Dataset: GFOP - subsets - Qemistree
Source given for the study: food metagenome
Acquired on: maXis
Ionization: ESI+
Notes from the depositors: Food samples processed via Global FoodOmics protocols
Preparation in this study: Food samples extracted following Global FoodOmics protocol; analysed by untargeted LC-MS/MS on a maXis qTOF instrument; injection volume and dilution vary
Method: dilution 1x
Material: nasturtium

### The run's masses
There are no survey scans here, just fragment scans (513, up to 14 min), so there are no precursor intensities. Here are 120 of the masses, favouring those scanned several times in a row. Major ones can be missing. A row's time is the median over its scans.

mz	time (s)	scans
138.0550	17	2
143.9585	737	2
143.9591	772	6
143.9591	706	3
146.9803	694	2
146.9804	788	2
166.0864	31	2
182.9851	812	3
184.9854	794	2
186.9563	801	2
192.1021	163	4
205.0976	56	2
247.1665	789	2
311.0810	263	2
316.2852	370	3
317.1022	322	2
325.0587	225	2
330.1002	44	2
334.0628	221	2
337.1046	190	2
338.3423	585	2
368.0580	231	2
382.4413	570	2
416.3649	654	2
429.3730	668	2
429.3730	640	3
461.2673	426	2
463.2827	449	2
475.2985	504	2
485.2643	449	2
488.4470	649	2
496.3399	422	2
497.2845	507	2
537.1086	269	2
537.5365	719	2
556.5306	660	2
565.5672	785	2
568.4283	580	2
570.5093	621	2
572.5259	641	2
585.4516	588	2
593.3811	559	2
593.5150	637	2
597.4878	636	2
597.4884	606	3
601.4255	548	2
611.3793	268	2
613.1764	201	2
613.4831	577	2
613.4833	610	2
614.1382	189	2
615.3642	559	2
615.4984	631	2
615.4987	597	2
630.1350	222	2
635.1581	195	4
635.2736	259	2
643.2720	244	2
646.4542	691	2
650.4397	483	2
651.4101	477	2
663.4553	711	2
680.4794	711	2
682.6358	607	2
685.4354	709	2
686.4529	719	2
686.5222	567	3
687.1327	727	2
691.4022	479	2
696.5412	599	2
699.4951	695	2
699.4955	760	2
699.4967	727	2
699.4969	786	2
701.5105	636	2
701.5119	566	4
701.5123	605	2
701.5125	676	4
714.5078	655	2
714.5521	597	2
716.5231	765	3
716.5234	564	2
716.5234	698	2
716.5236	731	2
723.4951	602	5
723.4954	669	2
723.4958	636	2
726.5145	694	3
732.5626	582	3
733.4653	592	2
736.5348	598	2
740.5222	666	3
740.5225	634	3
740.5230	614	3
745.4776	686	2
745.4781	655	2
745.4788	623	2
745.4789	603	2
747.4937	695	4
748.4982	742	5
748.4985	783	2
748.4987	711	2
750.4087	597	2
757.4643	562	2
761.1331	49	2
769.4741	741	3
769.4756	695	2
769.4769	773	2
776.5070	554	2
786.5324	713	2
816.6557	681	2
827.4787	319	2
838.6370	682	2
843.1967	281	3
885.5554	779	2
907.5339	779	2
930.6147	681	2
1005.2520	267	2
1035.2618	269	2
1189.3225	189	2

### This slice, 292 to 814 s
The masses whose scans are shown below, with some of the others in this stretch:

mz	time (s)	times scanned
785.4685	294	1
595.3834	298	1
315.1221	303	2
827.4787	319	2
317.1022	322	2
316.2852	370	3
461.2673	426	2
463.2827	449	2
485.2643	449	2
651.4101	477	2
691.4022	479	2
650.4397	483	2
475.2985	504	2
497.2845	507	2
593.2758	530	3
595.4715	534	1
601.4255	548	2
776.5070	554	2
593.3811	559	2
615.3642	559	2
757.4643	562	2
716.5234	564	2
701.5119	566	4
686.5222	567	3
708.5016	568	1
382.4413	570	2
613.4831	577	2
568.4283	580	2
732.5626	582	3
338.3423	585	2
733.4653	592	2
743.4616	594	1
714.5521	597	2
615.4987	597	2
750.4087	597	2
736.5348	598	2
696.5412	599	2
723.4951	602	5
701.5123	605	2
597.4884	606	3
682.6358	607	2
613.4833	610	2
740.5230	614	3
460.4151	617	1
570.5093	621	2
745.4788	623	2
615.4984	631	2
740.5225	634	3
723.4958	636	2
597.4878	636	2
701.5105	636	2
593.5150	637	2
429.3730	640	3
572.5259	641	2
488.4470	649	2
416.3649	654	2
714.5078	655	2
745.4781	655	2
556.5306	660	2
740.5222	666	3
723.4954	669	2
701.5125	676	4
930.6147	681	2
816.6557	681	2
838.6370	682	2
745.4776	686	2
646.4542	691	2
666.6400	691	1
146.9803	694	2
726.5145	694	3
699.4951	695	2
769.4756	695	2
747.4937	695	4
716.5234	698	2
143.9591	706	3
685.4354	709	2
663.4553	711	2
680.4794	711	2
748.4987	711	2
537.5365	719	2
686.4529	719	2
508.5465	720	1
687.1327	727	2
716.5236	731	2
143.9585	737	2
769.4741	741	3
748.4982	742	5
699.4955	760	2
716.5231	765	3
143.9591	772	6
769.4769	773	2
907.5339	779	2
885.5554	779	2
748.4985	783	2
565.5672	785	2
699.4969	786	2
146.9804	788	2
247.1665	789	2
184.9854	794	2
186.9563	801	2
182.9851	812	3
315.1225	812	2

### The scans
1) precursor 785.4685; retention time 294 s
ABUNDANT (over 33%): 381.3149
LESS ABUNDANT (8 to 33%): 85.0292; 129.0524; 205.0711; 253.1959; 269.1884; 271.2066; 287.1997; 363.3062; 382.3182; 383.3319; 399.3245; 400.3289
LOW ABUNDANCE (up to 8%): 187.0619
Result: Ion C41H69O14+, likely [M+H]+ of C41H68O14; structure open.
Peak formulas, by exact mass: 399.3245: C27H43O2+ | 383.3319: C27H43O+ | 381.3149: C27H41O+ | 363.3062: C27H39+ | 287.1997: C19H27O2+ | 271.2066: C19H27O+ | 253.1959: C19H25+ | 205.0711: C8H13O6+ | 85.0292: C4H5O2+

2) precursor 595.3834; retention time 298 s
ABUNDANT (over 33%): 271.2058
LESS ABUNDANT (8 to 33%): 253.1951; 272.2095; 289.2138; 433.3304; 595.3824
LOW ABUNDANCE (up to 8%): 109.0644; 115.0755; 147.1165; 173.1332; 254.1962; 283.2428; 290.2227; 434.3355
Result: Ion C33H55O9+, likely [M+H]+ of C33H54O9; structure open. Likely class: Steroids and steroid derivatives.
Peak formulas, by exact mass: 595.3824: C33H55O9+ (precursor) | 433.3304: C27H45O4+ | 283.2428: C21H31+ | 271.2058: C19H27O+ | 253.1951: C19H25+ | 173.1332: C13H17+ | 147.1165: C11H15+ | 115.0755: C6H11O2+ | 109.0644: C7H9O+

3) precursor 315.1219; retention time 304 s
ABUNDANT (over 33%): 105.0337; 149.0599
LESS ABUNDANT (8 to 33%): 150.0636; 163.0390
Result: [M+H]+ of C18H18O5; probably Diethylene glycol dibenzoate, O=C(OCCOCCOC(=O)c1ccccc1)c1ccccc1 or a near isomer.
Candidates for C18H18O5 [M+H]+, with the chance of each: Diethylene glycol dibenzoate, O=C(OCCOCCOC(=O)c1ccccc1)c1ccccc1 (0.42) | none of these (0.58)
Peak formulas, by exact mass: 163.0390: C9H7O3+ | 149.0599: C9H9O2+ | 105.0337: C7H5O+

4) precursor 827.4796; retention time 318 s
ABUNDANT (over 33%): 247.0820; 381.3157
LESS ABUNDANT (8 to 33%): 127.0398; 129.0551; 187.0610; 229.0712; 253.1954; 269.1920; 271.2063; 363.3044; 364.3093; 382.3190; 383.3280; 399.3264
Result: Ion C43H71O15+, likely [M+H]+ of C43H70O15; structure open. Likely class: Steroids and steroid derivatives.
Peak formulas, by exact mass: 399.3264: C27H43O2+ | 381.3157: C27H41O+ | 363.3044: C27H39+ | 271.2063: C19H27O+ | 253.1954: C19H25+ | 247.0820: C10H15O7+ | 229.0712: C10H13O6+ | 187.0610: C8H11O5+ | 129.0551: C6H9O3+ | 127.0398: C6H7O3+

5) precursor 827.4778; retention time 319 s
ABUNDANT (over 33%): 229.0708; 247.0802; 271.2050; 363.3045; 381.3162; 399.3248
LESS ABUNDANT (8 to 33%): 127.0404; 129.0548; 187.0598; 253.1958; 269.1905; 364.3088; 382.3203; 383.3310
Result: Ion C43H71O15+, likely [M+H]+ of C43H70O15; structure open.
Peak formulas, by exact mass: 399.3248: C27H43O2+ | 383.3310: C27H43O+ | 381.3162: C27H41O+ | 363.3045: C27H39+ | 271.2050: C19H27O+ | 269.1905: C19H25O+ | 253.1958: C19H25+ | 229.0708: C10H13O6+ | 187.0598: C8H11O5+ | 129.0548: C6H9O3+

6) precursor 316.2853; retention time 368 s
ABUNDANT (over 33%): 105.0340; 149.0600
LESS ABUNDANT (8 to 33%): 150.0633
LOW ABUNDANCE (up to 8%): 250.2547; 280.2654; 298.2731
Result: Tentative composition C18H38NO3+.

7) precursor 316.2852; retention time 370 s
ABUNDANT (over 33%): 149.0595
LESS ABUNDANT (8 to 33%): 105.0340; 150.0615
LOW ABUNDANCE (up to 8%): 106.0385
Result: Tentative composition C18H38NO3+.

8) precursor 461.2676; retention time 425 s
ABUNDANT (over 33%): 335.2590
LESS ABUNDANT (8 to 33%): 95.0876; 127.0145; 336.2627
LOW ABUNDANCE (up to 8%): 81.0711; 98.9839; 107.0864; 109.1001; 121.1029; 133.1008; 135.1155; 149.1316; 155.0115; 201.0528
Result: Tentatively CCC=CCC=CCC=CCCCCCCCC(=O)OCC(O)COP(=O)(O)OCC or a related isomer (C23H41O7P, [M+H]+). This scan alone may not settle the call.
Candidates for C23H41O7P [M+H]+, with the chance of each: CCC=CCC=CCC=CCCCCCCCC(=O)OCC(O)COP(=O)(O)OCC (0.35) | CCC=CCC=CCC=CCCCCCCCC(=O)OC(CO)COP(=O)(O)OCC (in silico) (0.03) | none of these (0.62)
Peak formulas, by exact mass: 335.2590: C21H35O3+ | 201.0528: C5H14O6P+ | 155.0115: C3H8O5P+ | 133.1008: C10H13+ | 107.0864: C8H11+ | 98.9839: H4O4P+

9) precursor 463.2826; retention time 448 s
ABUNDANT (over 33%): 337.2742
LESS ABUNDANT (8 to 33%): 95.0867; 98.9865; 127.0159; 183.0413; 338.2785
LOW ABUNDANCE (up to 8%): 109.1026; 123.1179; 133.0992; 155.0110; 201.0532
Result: Tentatively CCCCCC=CCC=CCCCCCCCC(=O)OCC(O)COP(=O)(O)OCC or a related isomer (C23H43O7P, [M+H]+).
Candidates for C23H43O7P [M+H]+, with the chance of each: CCCCCC=CCC=CCCCCCCCC(=O)OCC(O)COP(=O)(O)OCC (0.41) | CCCCCC=CCC=CCCCCCCCC(=O)OC(CO)COP(=O)(O)OCC (in silico) (0.05) | none of these (0.54)
Peak formulas, by exact mass: 337.2742: C21H37O3+ | 201.0532: C5H14O6P+ | 183.0413: C5H12O5P+ | 155.0110: C3H8O5P+ | 127.0159: C2H8O4P+ | 123.1179: C9H15+

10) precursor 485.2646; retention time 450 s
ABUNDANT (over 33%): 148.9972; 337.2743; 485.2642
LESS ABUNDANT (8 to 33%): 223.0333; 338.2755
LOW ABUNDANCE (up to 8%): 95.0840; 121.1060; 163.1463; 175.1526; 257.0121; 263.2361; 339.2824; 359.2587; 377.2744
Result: Appears at about the same time as scan 9, and together they fit one molecule, C23H43O7P, as [M+H]+ there and [M+Na]+ here. Tentatively CCCCCC=CCC=CCCCCCCCC(=O)OCC(O)COP(=O)(O)OCC or a related isomer (C23H43O7P, [M+Na]+). Likely class: Glycerophospholipids.
Candidates for C23H43O7P [M+Na]+, with the chance of each: CCCCCC=CCC=CCCCCCCCC(=O)OCC(O)COP(=O)(O)OCC (0.35) | CCCCCC=CCC=CCCCCCCCC(=O)OCC(O)COP(=O)(OC)OC (in silico) (0.07) | none of these (0.58)
Peak formulas, by exact mass: 485.2642: C23H43NaO7P+ (precursor) | 337.2743: C21H37O3+ | 263.2361: C18H31O+ | 148.9972: C2H7NaO4P+

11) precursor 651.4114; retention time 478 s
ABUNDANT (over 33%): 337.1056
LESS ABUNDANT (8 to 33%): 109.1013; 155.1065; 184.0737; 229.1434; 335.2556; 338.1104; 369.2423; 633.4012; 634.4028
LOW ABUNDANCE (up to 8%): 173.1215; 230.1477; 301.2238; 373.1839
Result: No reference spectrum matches. Formula: undetermined. Neutral losses: H2O to 633.4012. Small ions: 109.1013 C8H13+.

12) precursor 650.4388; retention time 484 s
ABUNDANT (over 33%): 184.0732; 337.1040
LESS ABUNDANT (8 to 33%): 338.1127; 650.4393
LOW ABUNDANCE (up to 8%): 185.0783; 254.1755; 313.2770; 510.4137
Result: Ion C33H65NO9P+, likely [M+H]+ of C33H64NO9P; structure open. This scan alone may not settle the call.
Peak formulas, by exact mass: 650.4393: C33H65NO9P+ (precursor) | 510.4137: C30H56NO5+ | 337.1040: C13H22O8P+ | 254.1755: C14H24NO3+ | 184.0732: C5H15NO4P+

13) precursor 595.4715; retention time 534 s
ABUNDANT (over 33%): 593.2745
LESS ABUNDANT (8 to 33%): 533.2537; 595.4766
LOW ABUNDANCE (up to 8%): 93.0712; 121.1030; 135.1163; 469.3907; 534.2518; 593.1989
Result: Tentative composition C39H63O4+. Some main peaks are unassigned, so the spectrum may be mixed.

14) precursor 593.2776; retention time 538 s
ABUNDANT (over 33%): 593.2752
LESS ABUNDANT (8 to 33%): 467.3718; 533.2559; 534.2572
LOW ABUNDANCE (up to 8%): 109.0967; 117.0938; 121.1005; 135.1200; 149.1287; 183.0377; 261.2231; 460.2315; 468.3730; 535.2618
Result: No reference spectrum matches. Formula: undetermined. Neutral losses: C2H4O2 to 533.2559. Small ions: 149.1287 C6H17N2O2+.

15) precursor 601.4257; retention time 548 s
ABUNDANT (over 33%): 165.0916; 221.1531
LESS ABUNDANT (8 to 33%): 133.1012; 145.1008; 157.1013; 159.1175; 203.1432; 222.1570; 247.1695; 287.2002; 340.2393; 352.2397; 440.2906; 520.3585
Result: Tentative composition C40H57O4+.
Peak formulas, by exact mass: 440.2906: C28H40O4+• | 352.2397: C24H32O2+• | 340.2393: C23H32O2+• | 287.2002: C19H27O2+ | 247.1695: C16H23O2+ | 221.1531: C14H21O2+ | 203.1432: C14H19O+ | 165.0916: C10H13O2+ | 159.1175: C12H15+ | 157.1013: C12H13+ | 145.1008: C11H13+ | 133.1012: C10H13+

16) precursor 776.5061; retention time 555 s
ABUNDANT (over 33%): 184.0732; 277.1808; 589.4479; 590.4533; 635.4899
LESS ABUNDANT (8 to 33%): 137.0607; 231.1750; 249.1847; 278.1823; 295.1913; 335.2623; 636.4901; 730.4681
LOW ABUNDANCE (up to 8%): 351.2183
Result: Tentative composition C40H75NO11P+.
Peak formulas, by exact mass: 730.4681: C38H69NO10P+ loss of C2H6O | 636.4901: C38H69O5P+• | 635.4899: C38H67O7+ | 589.4479: C36H61O6+ | 351.2183: C20H31O5+ | 295.1913: C17H27O4+ | 277.1808: C17H25O3+ | 249.1847: C16H25O2+ | 231.1750: C16H23O+ | 184.0732: C5H15NO4P+ | 137.0607: C8H9O2+

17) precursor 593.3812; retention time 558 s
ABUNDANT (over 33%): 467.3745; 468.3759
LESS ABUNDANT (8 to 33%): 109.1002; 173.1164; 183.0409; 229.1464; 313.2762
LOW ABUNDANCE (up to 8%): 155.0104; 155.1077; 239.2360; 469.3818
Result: Ion C30H58O9P+, likely [M+H]+ of C30H57O9P; structure open. This ion alone may not settle the call.
Peak formulas, by exact mass: 467.3745: C28H51O5+ | 183.0409: C5H12O5P+ | 173.1164: C9H17O3+ | 155.1077: C9H15O2+ | 155.0104: C3H8O5P+

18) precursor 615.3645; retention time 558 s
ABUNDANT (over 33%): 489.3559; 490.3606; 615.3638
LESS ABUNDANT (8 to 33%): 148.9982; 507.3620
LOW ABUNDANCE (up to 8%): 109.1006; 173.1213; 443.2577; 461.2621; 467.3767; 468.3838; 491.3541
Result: Elutes with scan 17, and the two masses fit one molecule, C30H57O9P, as [M+H]+ there and [M+Na]+ here. The ion is then C30H57NaO9P+.
Candidates for C30H57O9P [M+Na]+, with the chance of each: CCCCCCCCCCCCCCCC(=O)OCC(COP(=O)(O)OCC)OC(=O)CCCCCCCC=O (in silico) (0.20) | none of these (0.80)
Peak formulas, by exact mass: 615.3638: C30H57NaO9P+ (precursor) | 489.3559: C28H50NaO5+ | 443.2577: C23H40O6P+ | 148.9982: C2H7NaO4P+ | 109.1006: C8H13+

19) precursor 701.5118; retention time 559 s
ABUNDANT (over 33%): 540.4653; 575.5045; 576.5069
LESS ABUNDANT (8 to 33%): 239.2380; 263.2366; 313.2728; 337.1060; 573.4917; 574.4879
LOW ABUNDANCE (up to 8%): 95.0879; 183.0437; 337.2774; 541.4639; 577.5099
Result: Tentatively 1-palmitoyl-2-linoleoyl-glycero-3-phosphoethanol, CCCCCC=CCC=CCCCCCCCC(=O)OC(COC(=O)CCCCCCCCCCCCCCC)COP(=O)(O)OCC or a related isomer (C39H73O8P, [M+H]+).
Peak formulas, by exact mass: 575.5045: C37H67O4+ | 541.4639: C36H61O3+ | 313.2728: C19H37O3+ | 263.2366: C18H31O+ | 239.2380: C16H31O+ | 183.0437: C12H7O2+

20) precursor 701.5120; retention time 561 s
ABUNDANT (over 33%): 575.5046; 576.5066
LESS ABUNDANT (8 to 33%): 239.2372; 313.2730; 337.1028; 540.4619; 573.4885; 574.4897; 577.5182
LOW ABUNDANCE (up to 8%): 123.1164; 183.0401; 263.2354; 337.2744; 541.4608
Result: Tentatively 1-palmitoyl-2-linoleoyl-glycero-3-phosphoethanol, CCCCCC=CCC=CCCCCCCCC(=O)OC(COC(=O)CCCCCCCCCCCCCCC)COP(=O)(O)OCC or a related isomer (C39H73O8P, [M+H]+).
Peak formulas, by exact mass: 577.5182: C37H69O4+ | 575.5046: C37H67O4+ | 573.4885: C37H65O4+ | 541.4608: C36H61O3+ | 337.2744: C21H37O3+ | 313.2730: C19H37O3+ | 239.2372: C16H31O+ | 123.1164: C9H15+

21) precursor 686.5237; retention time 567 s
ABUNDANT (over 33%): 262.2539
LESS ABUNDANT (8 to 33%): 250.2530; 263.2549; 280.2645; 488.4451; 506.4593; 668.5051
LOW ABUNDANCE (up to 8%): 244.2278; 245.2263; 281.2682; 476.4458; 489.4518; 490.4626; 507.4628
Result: Tentatively the lipid HexCer 32:2;O3 (C38H71NO9, [M+H]+).
Peak formulas, by exact mass: 506.4593: C32H60NO3+ | 490.4626: C32H60NO2+ | 489.4518: C29H61O5+ | 488.4451: C32H58NO2+ | 476.4458: C31H58NO2+ | 280.2645: C18H34NO+ | 262.2539: C18H32N+ | 250.2530: C17H32N+ | 245.2263: C18H29+ | 244.2278: C14H30NO2+

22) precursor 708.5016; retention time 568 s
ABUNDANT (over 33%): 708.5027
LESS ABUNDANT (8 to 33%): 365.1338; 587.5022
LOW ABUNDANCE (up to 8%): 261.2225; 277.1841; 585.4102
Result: Comes out with scan 21, and together they fit one molecule, C38H71NO9, as [M+H]+ there and [M+Na]+ here. Tentatively the lipid HexCer 32:2;O3 (C38H71NO9, [M+Na]+). This ion alone may not settle the call.
Peak formulas, by exact mass: 708.5027: C38H71NNaO9+ (precursor) | 587.5022: C36H68NaO4+ | 261.2225: C18H29O+

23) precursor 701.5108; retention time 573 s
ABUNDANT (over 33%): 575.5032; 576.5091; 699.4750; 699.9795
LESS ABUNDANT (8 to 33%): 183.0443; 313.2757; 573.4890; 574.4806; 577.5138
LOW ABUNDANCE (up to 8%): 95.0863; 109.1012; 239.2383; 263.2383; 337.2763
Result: Tentatively 1-palmitoyl-2-linoleoyl-glycero-3-phosphoethanol, CCCCCC=CCC=CCCCCCCCC(=O)OC(COC(=O)CCCCCCCCCCCCCCC)COP(=O)(O)OCC or a related isomer (C39H73O8P, [M+H]+).

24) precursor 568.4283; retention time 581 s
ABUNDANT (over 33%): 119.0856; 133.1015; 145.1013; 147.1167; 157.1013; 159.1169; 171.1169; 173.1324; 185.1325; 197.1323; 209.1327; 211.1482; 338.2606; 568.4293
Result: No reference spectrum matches. Ranked ion formulas (unconfirmed): C36H59NO2P+ 0.20. Small ions: 173.1324 C13H17+, 171.1169 C13H15+, 159.1169 C12H15+, 157.1013 C12H13+, 147.1167 C11H15+, 145.1013 C11H13+, 133.1015 C10H13+, 119.0856 C9H11+.

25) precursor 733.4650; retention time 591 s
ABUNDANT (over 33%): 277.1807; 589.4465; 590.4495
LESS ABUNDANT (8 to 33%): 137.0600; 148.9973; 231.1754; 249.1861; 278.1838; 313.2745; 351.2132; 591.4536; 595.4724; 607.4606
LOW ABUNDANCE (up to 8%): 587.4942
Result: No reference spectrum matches. Ranked ion formulas (unconfirmed): C40H65N2O10+ 0.09.

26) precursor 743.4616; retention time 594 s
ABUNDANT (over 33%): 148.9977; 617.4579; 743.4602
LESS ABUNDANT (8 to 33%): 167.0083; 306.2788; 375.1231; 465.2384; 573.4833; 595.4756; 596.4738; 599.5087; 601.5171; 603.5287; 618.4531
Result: Tentative composition C41H69NaO8P+.
Peak formulas, by exact mass: 743.4602: C41H69NaO8P+ (precursor) | 601.5171: C39H69O4+ | 465.2384: C23H39NaO6P+ | 167.0083: C2H9NaO5P+ | 148.9977: C2H7NaO4P+

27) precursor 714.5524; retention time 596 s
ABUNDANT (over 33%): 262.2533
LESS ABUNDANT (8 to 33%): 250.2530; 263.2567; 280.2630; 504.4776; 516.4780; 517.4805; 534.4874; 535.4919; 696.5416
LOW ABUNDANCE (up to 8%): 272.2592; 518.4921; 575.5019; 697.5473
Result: Tentatively the lipid HexCer 34:2;O3 (C40H75NO9, [M+H]+).
Peak formulas, by exact mass: 696.5416: C40H74NO8+ loss of H2O | 575.5019: C37H67O4+ | 534.4874: C34H64NO3+ | 518.4921: C34H64NO2+ | 516.4780: C34H62NO2+ | 504.4776: C33H62NO2+ | 280.2630: C18H34NO+ | 272.2592: C16H34NO2+ | 262.2533: C18H32N+ | 250.2530: C17H32N+

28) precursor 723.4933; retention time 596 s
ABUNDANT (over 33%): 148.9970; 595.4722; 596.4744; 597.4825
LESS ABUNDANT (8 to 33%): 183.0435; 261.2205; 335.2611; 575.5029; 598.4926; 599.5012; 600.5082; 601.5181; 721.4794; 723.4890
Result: Tentatively CCCCCC=CCC=CCCCCCCCC(=O)OCC(COP(=O)(O)OCC)OC(=O)CCCCCCCCCCCCCCC or a related isomer (C39H73O8P, [M+Na]+). Likely class: Glycerophospholipids. This ion alone may not settle the call.
Peak formulas, by exact mass: 723.4890: C39H73NaO8P+ (precursor) | 601.5181: C37H70NaO4+ | 599.5012: C37H68NaO4+ | 598.4926: C37H67NaO4+• | 261.2205: C18H29O+ | 183.0435: C12H7O2+ | 148.9970: C2H7NaO4P+

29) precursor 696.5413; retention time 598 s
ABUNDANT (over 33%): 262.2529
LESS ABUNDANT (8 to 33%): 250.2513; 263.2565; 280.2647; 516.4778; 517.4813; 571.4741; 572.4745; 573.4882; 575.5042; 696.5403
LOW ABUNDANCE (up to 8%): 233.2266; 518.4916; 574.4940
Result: Appears at about the same time as scan 27, and together they fit one molecule, C40H75NO9, as [M+H]+ there and [M+H-H2O]+ here. From this scan alone: Tentatively the lipid HexCer 34:3;O2 (C40H73NO8, [M+H]+).
Peak formulas, by exact mass: 696.5403: C40H74NO8+ (precursor) | 575.5042: C37H67O4+ | 573.4882: C37H65O4+ | 571.4741: C37H63O4+ | 518.4916: C34H64NO2+ | 516.4778: C34H62NO2+ | 280.2647: C18H34NO+ | 262.2529: C18H32N+ | 233.2266: C17H29+

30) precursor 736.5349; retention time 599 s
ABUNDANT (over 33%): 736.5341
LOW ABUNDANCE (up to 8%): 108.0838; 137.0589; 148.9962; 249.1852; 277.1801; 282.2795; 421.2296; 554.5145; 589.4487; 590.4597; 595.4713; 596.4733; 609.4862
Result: Appears at about the same time as scan 27, and together they fit one molecule, C40H75NO9, as [M+H]+ there and [M+Na]+ here. Tentatively the lipid HexCer 34:2;O3 (C40H75NO9, [M+Na]+). This ion alone may not settle the call.
Peak formulas, by exact mass: 736.5341: C40H75NNaO9+ (precursor) | 554.5145: C34H68NO4+ | 282.2795: C18H36NO+ | 277.1801: C17H25O3+ | 249.1852: C16H25O2+ | 137.0589: C8H9O2+

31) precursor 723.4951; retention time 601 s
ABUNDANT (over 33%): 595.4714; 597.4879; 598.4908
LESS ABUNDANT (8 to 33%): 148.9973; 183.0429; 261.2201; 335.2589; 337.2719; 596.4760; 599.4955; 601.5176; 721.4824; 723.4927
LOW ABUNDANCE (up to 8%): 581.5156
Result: Ion C41H72O8P+, likely [M+H]+ of C41H71O8P; structure open.

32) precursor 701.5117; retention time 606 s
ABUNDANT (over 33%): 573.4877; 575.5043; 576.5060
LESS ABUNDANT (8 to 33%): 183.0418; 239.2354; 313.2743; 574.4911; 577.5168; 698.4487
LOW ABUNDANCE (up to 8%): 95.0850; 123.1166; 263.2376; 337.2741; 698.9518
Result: Elutes with scan 28, and together they fit one molecule, C39H73O8P, as [M+Na]+ there and [M+H]+ here. From this scan alone: Tentatively 1-palmitoyl-2-linoleoyl-glycero-3-phosphoethanol, CCCCCC=CCC=CCCCCCCCC(=O)OC(COC(=O)CCCCCCCCCCCCCCC)COP(=O)(O)OCC or a related isomer (C39H73O8P, [M+H]+).
Peak formulas, by exact mass: 575.5043: C37H67O4+ | 573.4877: C37H65O4+ | 337.2741: C21H37O3+ | 313.2743: C19H37O3+ | 263.2376: C18H31O+ | 183.0418: C5H12O5P+ | 123.1166: C9H15+ | 95.0850: C7H11+

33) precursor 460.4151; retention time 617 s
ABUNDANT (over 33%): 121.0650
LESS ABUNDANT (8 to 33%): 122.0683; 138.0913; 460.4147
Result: [M+H]+ of C30H53NO2; probably N-Docosanoyltyramine, CCCCCCCCCCCCCCCCCCCCCC(=O)NCCc1ccc(O)cc1 or a near isomer.
Candidates for C30H53NO2 [M+H]+, with the chance of each: N-Docosanoyltyramine, CCCCCCCCCCCCCCCCCCCCCC(=O)NCCc1ccc(O)cc1 (0.50) | none of these (0.50)
Peak formulas, by exact mass: 460.4147: C30H54NO2+ (precursor) | 138.0913: C8H12NO+ | 121.0650: C8H9O+

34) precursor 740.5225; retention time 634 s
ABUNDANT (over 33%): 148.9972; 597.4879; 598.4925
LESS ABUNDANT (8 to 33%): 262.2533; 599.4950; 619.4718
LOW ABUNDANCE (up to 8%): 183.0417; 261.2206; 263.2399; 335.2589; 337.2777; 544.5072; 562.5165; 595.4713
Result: Tentative composition C41H75NO8P+.
Peak formulas, by exact mass: 619.4718: C34H68O7P+ | 335.2589: C21H35O3+ | 262.2533: C18H32N+ | 261.2206: C18H29O+ | 183.0417: C5H12O5P+

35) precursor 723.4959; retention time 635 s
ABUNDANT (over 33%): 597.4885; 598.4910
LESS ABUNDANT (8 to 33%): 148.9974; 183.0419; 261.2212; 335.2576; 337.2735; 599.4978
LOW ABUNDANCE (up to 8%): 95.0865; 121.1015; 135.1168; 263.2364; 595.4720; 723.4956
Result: Ion C39H73NaO8P+, likely [M+Na]+ of C39H73O8P; structure open. This ion alone may not settle the call.
Peak formulas, by exact mass: 723.4956: C39H73NaO8P+ (precursor) | 337.2735: C21H37O3+ | 335.2576: C21H35O3+ | 263.2364: C18H31O+ | 261.2212: C18H29O+ | 148.9974: C2H7NaO4P+ | 135.1168: C10H15+ | 121.1015: C9H13+ | 95.0865: C7H11+

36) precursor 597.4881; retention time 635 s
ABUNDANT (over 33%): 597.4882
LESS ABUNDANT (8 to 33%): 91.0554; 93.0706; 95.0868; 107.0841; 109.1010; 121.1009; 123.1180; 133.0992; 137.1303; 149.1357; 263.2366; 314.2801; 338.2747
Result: Composition C39H65O4+; not identified further. This ion alone may not settle the call.

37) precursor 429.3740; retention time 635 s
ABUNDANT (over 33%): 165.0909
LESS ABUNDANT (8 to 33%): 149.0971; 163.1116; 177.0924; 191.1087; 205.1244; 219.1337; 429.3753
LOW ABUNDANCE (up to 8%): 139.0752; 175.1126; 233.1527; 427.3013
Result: Composition C29H49O2+; not identified further. This scan alone may not settle the call.
Peak formulas, by exact mass: 429.3753: C29H49O2+ (precursor) | 175.1126: C12H15O+ | 165.0909: C10H13O2+ | 163.1116: C11H15O+ | 149.0971: C10H13O+ | 139.0752: C8H11O2+

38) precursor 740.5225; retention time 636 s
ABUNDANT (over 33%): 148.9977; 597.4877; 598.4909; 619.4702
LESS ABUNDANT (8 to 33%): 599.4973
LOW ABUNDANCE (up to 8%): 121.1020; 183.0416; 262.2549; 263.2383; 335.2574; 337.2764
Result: Tentative composition C41H75NO8P+. Likely class: Glycerophospholipids.
Peak formulas, by exact mass: 619.4702: C34H68O7P+ | 335.2574: C21H35O3+ | 263.2383: C18H31O+ | 183.0416: C5H12O5P+ | 121.1020: C9H13+

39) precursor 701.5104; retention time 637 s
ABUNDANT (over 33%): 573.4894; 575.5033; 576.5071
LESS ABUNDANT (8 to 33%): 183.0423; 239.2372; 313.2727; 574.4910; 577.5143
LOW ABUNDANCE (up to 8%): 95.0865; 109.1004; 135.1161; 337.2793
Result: Tentatively 1-palmitoyl-2-linoleoyl-glycero-3-phosphoethanol, CCCCCC=CCC=CCCCCCCCC(=O)OC(COC(=O)CCCCCCCCCCCCCCC)COP(=O)(O)OCC or a related isomer (C39H73O8P, [M+H]+). Likely class: Glycerophospholipids.
Peak formulas, by exact mass: 575.5033: C37H67O4+ | 573.4894: C37H65O4+ | 313.2727: C19H37O3+ | 239.2372: C16H31O+ | 183.0423: C5H12O5P+ | 135.1161: C10H15+ | 109.1004: C8H13+ | 95.0865: C7H11+

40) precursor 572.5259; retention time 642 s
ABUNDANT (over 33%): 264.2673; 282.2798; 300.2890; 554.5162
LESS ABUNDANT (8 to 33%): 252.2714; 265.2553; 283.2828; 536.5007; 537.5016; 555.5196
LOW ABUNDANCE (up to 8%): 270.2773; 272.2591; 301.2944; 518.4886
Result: Ion C34H70NO5+, likely [M+H]+ of C34H69NO5; structure open. This scan alone may not settle the call.
Peak formulas, by exact mass: 554.5162: C34H68NO4+ loss of H2O | 300.2890: C18H38NO2+ | 282.2798: C18H36NO+ | 272.2591: C16H34NO2+

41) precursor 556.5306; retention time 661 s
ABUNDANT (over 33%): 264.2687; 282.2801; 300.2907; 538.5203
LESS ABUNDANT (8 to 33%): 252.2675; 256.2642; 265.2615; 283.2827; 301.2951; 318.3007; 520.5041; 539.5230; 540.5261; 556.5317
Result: Likely the lipid Cer 34:0;O3 (C34H69NO4, [M+H]+).
Peak formulas, by exact mass: 556.5317: C34H70NO4+ (precursor) | 538.5203: C34H68NO3+ loss of H2O | 318.3007: C18H40NO3+ | 300.2907: C18H38NO2+ | 282.2801: C18H36NO+ | 264.2687: C18H34N+ | 256.2642: C16H34NO+

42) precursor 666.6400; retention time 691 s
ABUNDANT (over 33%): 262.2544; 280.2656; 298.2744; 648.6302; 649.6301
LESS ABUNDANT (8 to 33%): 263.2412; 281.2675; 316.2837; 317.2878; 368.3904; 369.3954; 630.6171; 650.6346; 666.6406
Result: Tentatively the lipid Cer 42:1;O3 (C42H83NO4, [M+H]+).
Peak formulas, by exact mass: 666.6406: C42H84NO4+ (precursor) | 648.6302: C42H82NO3+ loss of H2O | 630.6171: C42H80NO2+ loss of 2 H2O | 368.3904: C24H50NO+ | 316.2837: C18H38NO3+ | 298.2744: C18H36NO2+

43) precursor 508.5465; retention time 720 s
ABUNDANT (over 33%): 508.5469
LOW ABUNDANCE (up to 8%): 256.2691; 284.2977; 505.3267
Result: Composition C34H70NO+; not identified further. This scan alone may not settle the call.

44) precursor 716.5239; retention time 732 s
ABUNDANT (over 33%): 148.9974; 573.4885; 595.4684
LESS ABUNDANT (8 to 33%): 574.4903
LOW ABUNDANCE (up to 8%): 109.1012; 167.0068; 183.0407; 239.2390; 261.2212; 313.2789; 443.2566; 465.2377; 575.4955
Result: Tentative composition C39H75NO8P+.
Peak formulas, by exact mass: 595.4684: C32H68O7P+ | 573.4885: C37H65O4+ | 443.2566: C23H40O6P+ | 261.2212: C18H29O+ | 109.1012: C8H13+

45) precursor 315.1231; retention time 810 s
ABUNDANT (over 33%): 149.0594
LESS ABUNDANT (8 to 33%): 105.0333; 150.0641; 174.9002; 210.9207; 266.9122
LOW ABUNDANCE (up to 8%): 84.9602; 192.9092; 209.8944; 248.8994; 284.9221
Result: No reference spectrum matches. Ranked ion formulas (unconfirmed): C18H19O5+ 0.61. The first would be C18H18O5 as [M+H]+. Under C18H19O5+: fragments: 149.0594 C9H9O2+, 105.0333 C7H5O+.

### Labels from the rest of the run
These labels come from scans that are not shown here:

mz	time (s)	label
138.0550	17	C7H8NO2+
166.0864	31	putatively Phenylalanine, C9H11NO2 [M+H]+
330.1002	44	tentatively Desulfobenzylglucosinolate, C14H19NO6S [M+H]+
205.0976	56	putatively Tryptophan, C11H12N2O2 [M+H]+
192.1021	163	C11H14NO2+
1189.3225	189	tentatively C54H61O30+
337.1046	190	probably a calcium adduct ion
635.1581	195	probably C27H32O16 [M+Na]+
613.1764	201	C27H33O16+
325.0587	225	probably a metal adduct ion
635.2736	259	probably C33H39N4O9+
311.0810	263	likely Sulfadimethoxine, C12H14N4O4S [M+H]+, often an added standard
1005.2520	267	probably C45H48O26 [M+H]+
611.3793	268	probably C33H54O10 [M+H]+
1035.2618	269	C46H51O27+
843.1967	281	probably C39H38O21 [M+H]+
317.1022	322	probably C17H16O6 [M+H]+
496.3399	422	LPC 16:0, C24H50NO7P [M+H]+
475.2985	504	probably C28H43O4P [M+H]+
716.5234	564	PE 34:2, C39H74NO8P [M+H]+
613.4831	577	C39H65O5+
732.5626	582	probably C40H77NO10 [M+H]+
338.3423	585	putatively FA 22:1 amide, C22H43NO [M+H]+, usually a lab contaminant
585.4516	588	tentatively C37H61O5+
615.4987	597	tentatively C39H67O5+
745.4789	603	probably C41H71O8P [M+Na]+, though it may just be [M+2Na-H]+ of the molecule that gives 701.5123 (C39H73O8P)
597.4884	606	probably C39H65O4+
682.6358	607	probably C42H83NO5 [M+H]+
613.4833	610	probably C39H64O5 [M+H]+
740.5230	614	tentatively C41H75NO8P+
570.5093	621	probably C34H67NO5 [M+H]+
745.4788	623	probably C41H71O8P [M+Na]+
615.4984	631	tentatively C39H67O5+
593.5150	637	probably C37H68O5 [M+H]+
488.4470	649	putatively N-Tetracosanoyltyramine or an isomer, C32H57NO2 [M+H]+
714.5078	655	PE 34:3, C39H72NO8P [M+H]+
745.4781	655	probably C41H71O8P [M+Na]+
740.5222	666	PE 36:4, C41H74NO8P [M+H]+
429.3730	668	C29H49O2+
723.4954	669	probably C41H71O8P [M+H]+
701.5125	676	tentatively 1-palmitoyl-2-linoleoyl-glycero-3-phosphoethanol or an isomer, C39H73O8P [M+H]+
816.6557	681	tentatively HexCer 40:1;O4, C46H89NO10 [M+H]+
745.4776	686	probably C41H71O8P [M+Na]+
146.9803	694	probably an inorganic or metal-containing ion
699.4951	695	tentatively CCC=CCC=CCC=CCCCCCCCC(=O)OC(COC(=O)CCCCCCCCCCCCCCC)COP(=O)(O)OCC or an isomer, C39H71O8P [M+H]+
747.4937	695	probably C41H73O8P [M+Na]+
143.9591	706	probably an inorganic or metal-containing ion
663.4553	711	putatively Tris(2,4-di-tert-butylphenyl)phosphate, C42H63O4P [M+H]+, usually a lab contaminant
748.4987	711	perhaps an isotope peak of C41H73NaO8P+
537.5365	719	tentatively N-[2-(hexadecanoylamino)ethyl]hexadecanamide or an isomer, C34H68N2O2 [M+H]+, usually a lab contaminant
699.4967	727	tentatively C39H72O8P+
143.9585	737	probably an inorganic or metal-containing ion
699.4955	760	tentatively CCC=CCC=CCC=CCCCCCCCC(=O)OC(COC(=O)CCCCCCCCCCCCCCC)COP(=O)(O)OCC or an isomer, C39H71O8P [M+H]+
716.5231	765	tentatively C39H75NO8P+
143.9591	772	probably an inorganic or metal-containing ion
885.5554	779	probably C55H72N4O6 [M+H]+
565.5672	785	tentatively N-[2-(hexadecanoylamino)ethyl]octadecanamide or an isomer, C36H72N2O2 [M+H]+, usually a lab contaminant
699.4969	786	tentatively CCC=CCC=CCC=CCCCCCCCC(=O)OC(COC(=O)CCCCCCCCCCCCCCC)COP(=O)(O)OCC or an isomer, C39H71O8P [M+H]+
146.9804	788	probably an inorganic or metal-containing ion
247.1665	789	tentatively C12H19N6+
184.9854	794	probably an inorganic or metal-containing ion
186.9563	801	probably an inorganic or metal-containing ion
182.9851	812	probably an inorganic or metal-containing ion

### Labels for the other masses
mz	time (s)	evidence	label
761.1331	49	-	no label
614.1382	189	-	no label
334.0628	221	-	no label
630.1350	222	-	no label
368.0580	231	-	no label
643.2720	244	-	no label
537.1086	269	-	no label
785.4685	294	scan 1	probably C41H68O14 [M+H]+
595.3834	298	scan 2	probably C33H54O9 [M+H]+
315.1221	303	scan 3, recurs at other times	likely Diethylene glycol dibenzoate or an isomer, C18H18O5 [M+H]+, usually a lab contaminant (perhaps background, or a peak's tail)
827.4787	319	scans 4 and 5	probably C43H70O15 [M+H]+
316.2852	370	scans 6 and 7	tentatively C18H38NO3+
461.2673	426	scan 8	tentatively CCC=CCC=CCC=CCCCCCCCC(=O)OCC(O)COP(=O)(O)OCC or an isomer, C23H41O7P [M+H]+
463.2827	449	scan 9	tentatively CCCCCC=CCC=CCCCCCCCC(=O)OCC(O)COP(=O)(O)OCC or an isomer, C23H43O7P [M+H]+
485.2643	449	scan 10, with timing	probably [M+Na]+ of the molecule that gives 463.2827 (tentatively CCCCCC=CCC=CCCCCCCCC(=O)OCC(O)COP(=O)(O)OCC or an isomer)
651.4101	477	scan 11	no label
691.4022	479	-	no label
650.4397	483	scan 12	probably C33H64NO9P [M+H]+
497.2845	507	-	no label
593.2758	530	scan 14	no label
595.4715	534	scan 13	tentatively C39H63O4+ (the spectrum may be mixed)
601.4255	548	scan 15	tentatively C40H57O4+
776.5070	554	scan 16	tentatively C40H75NO11P+
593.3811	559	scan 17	probably C30H57O9P [M+H]+
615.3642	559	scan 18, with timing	probably [M+Na]+ of the molecule that gives 593.3811 (C30H57O9P)
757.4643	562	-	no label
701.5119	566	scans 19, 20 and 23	tentatively 1-palmitoyl-2-linoleoyl-glycero-3-phosphoethanol or an isomer, C39H73O8P [M+H]+
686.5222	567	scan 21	tentatively HexCer 32:2;O3, C38H71NO9 [M+H]+
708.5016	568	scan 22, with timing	probably [M+Na]+ of the molecule that gives 686.5222 (tentatively HexCer 32:2;O3)
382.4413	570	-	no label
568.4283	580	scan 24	no label
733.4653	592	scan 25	no label
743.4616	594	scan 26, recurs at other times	tentatively C41H69NaO8P+ (perhaps background, or a peak's tail)
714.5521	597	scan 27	tentatively HexCer 34:2;O3, C40H75NO9 [M+H]+
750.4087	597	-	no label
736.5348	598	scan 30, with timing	probably [M+Na]+ of the molecule that gives 714.5521 (tentatively HexCer 34:2;O3)
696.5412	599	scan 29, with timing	tentatively HexCer 34:3;O2, C40H73NO8 [M+H]+, though it may just be [M+H-H2O]+ of the molecule that gives 714.5521 (tentatively HexCer 34:2;O3)
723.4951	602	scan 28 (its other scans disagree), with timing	tentatively CCCCCC=CCC=CCCCCCCCC(=O)OCC(COP(=O)(O)OCC)OC(=O)CCCCCCCCCCCCCCC or an isomer, C39H73O8P [M+Na]+, though it may just be [M+Na]+ of the molecule that gives 701.5123 (C39H73O8P)
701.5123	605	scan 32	tentatively 1-palmitoyl-2-linoleoyl-glycero-3-phosphoethanol or an isomer, C39H73O8P [M+H]+
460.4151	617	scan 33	likely N-Docosanoyltyramine or an isomer, C30H53NO2 [M+H]+
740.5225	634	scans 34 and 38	tentatively C41H75NO8P+
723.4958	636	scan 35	probably C39H73O8P [M+Na]+
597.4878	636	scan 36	probably C39H65O4+
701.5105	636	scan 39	tentatively 1-palmitoyl-2-linoleoyl-glycero-3-phosphoethanol or an isomer, C39H73O8P [M+H]+
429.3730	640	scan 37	probably C29H49O2+
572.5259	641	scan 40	probably C34H69NO5 [M+H]+
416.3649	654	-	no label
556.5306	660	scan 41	likely Cer 34:0;O3, C34H69NO4 [M+H]+
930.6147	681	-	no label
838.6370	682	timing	probably [M+Na]+ of the molecule that gives 816.6557 (tentatively HexCer 40:1;O4)
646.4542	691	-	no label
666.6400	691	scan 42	tentatively Cer 42:1;O3, C42H83NO4 [M+H]+
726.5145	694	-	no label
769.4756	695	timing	probably [M+2Na-H]+ of the molecule that gives 747.4937 (C41H73O8P)
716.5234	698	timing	probably [M+NH4]+ of the molecule that gives 699.4951 (C39H71O8P)
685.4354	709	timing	probably [M+Na]+ of the molecule that gives 663.4553 (putatively Tris(2,4-di-tert-butylphenyl)phosphate), usually a lab contaminant
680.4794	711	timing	probably [M+NH4]+ of the molecule that gives 663.4553 (putatively Tris(2,4-di-tert-butylphenyl)phosphate), usually a lab contaminant
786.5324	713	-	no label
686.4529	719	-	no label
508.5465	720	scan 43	probably C34H70NO+
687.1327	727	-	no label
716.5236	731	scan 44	tentatively C39H75NO8P+
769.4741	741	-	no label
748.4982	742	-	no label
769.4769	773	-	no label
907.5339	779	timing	probably [M+Na]+ of the molecule that gives 885.5554 (C55H72N4O6)
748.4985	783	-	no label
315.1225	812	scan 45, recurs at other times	no label (perhaps background, or a peak's tail)

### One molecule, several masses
- At 449 s, 2 masses probably come from one molecule, tentatively CCCCCC=CCC=CCCCCCCCC(=O)OCC(O)COP(=O)(O)OCC or an isomer (C23H43O7P): 463.2827 [M+H]+ and 485.2643 [M+Na]+.
- At 559 s, 2 masses probably come from one molecule, C30H57O9P: 593.3811 [M+H]+ and 615.3642 [M+Na]+.
- At 567 s, 2 masses probably come from one molecule, tentatively HexCer 32:2;O3 (C38H71NO9): 686.5222 [M+H]+ and 708.5016 [M+Na]+.
- At 597 s, 2 masses probably come from one molecule, tentatively HexCer 34:2;O3 (C40H75NO9): 714.5521 [M+H]+ and 736.5348 [M+Na]+.
- At 681 s, 2 masses probably come from one molecule, tentatively HexCer 40:1;O4 (C46H89NO10): 816.6557 [M+H]+ and 838.6370 [M+Na]+.
- At 695 s, 2 masses probably come from one molecule, tentatively CCC=CCC=CCC=CCCCCCCCC(=O)OC(COC(=O)CCCCCCCCCCCCCCC)COP(=O)(O)OCC or an isomer (C39H71O8P): 699.4951 [M+H]+ and 716.5234 [M+NH4]+.
- At 695 s, 2 masses probably come from one molecule, C41H73O8P: 747.4937 [M+Na]+ and 769.4756 [M+2Na-H]+.
- At 711 s, 3 masses probably come from one molecule, putatively Tris(2,4-di-tert-butylphenyl)phosphate (C42H63O4P), usually a lab contaminant: 663.4553 [M+H]+, 685.4354 [M+Na]+ and 680.4794 [M+NH4]+.
- At 779 s, 2 masses probably come from one molecule, C55H72N4O6: 885.5554 [M+H]+ and 907.5339 [M+Na]+.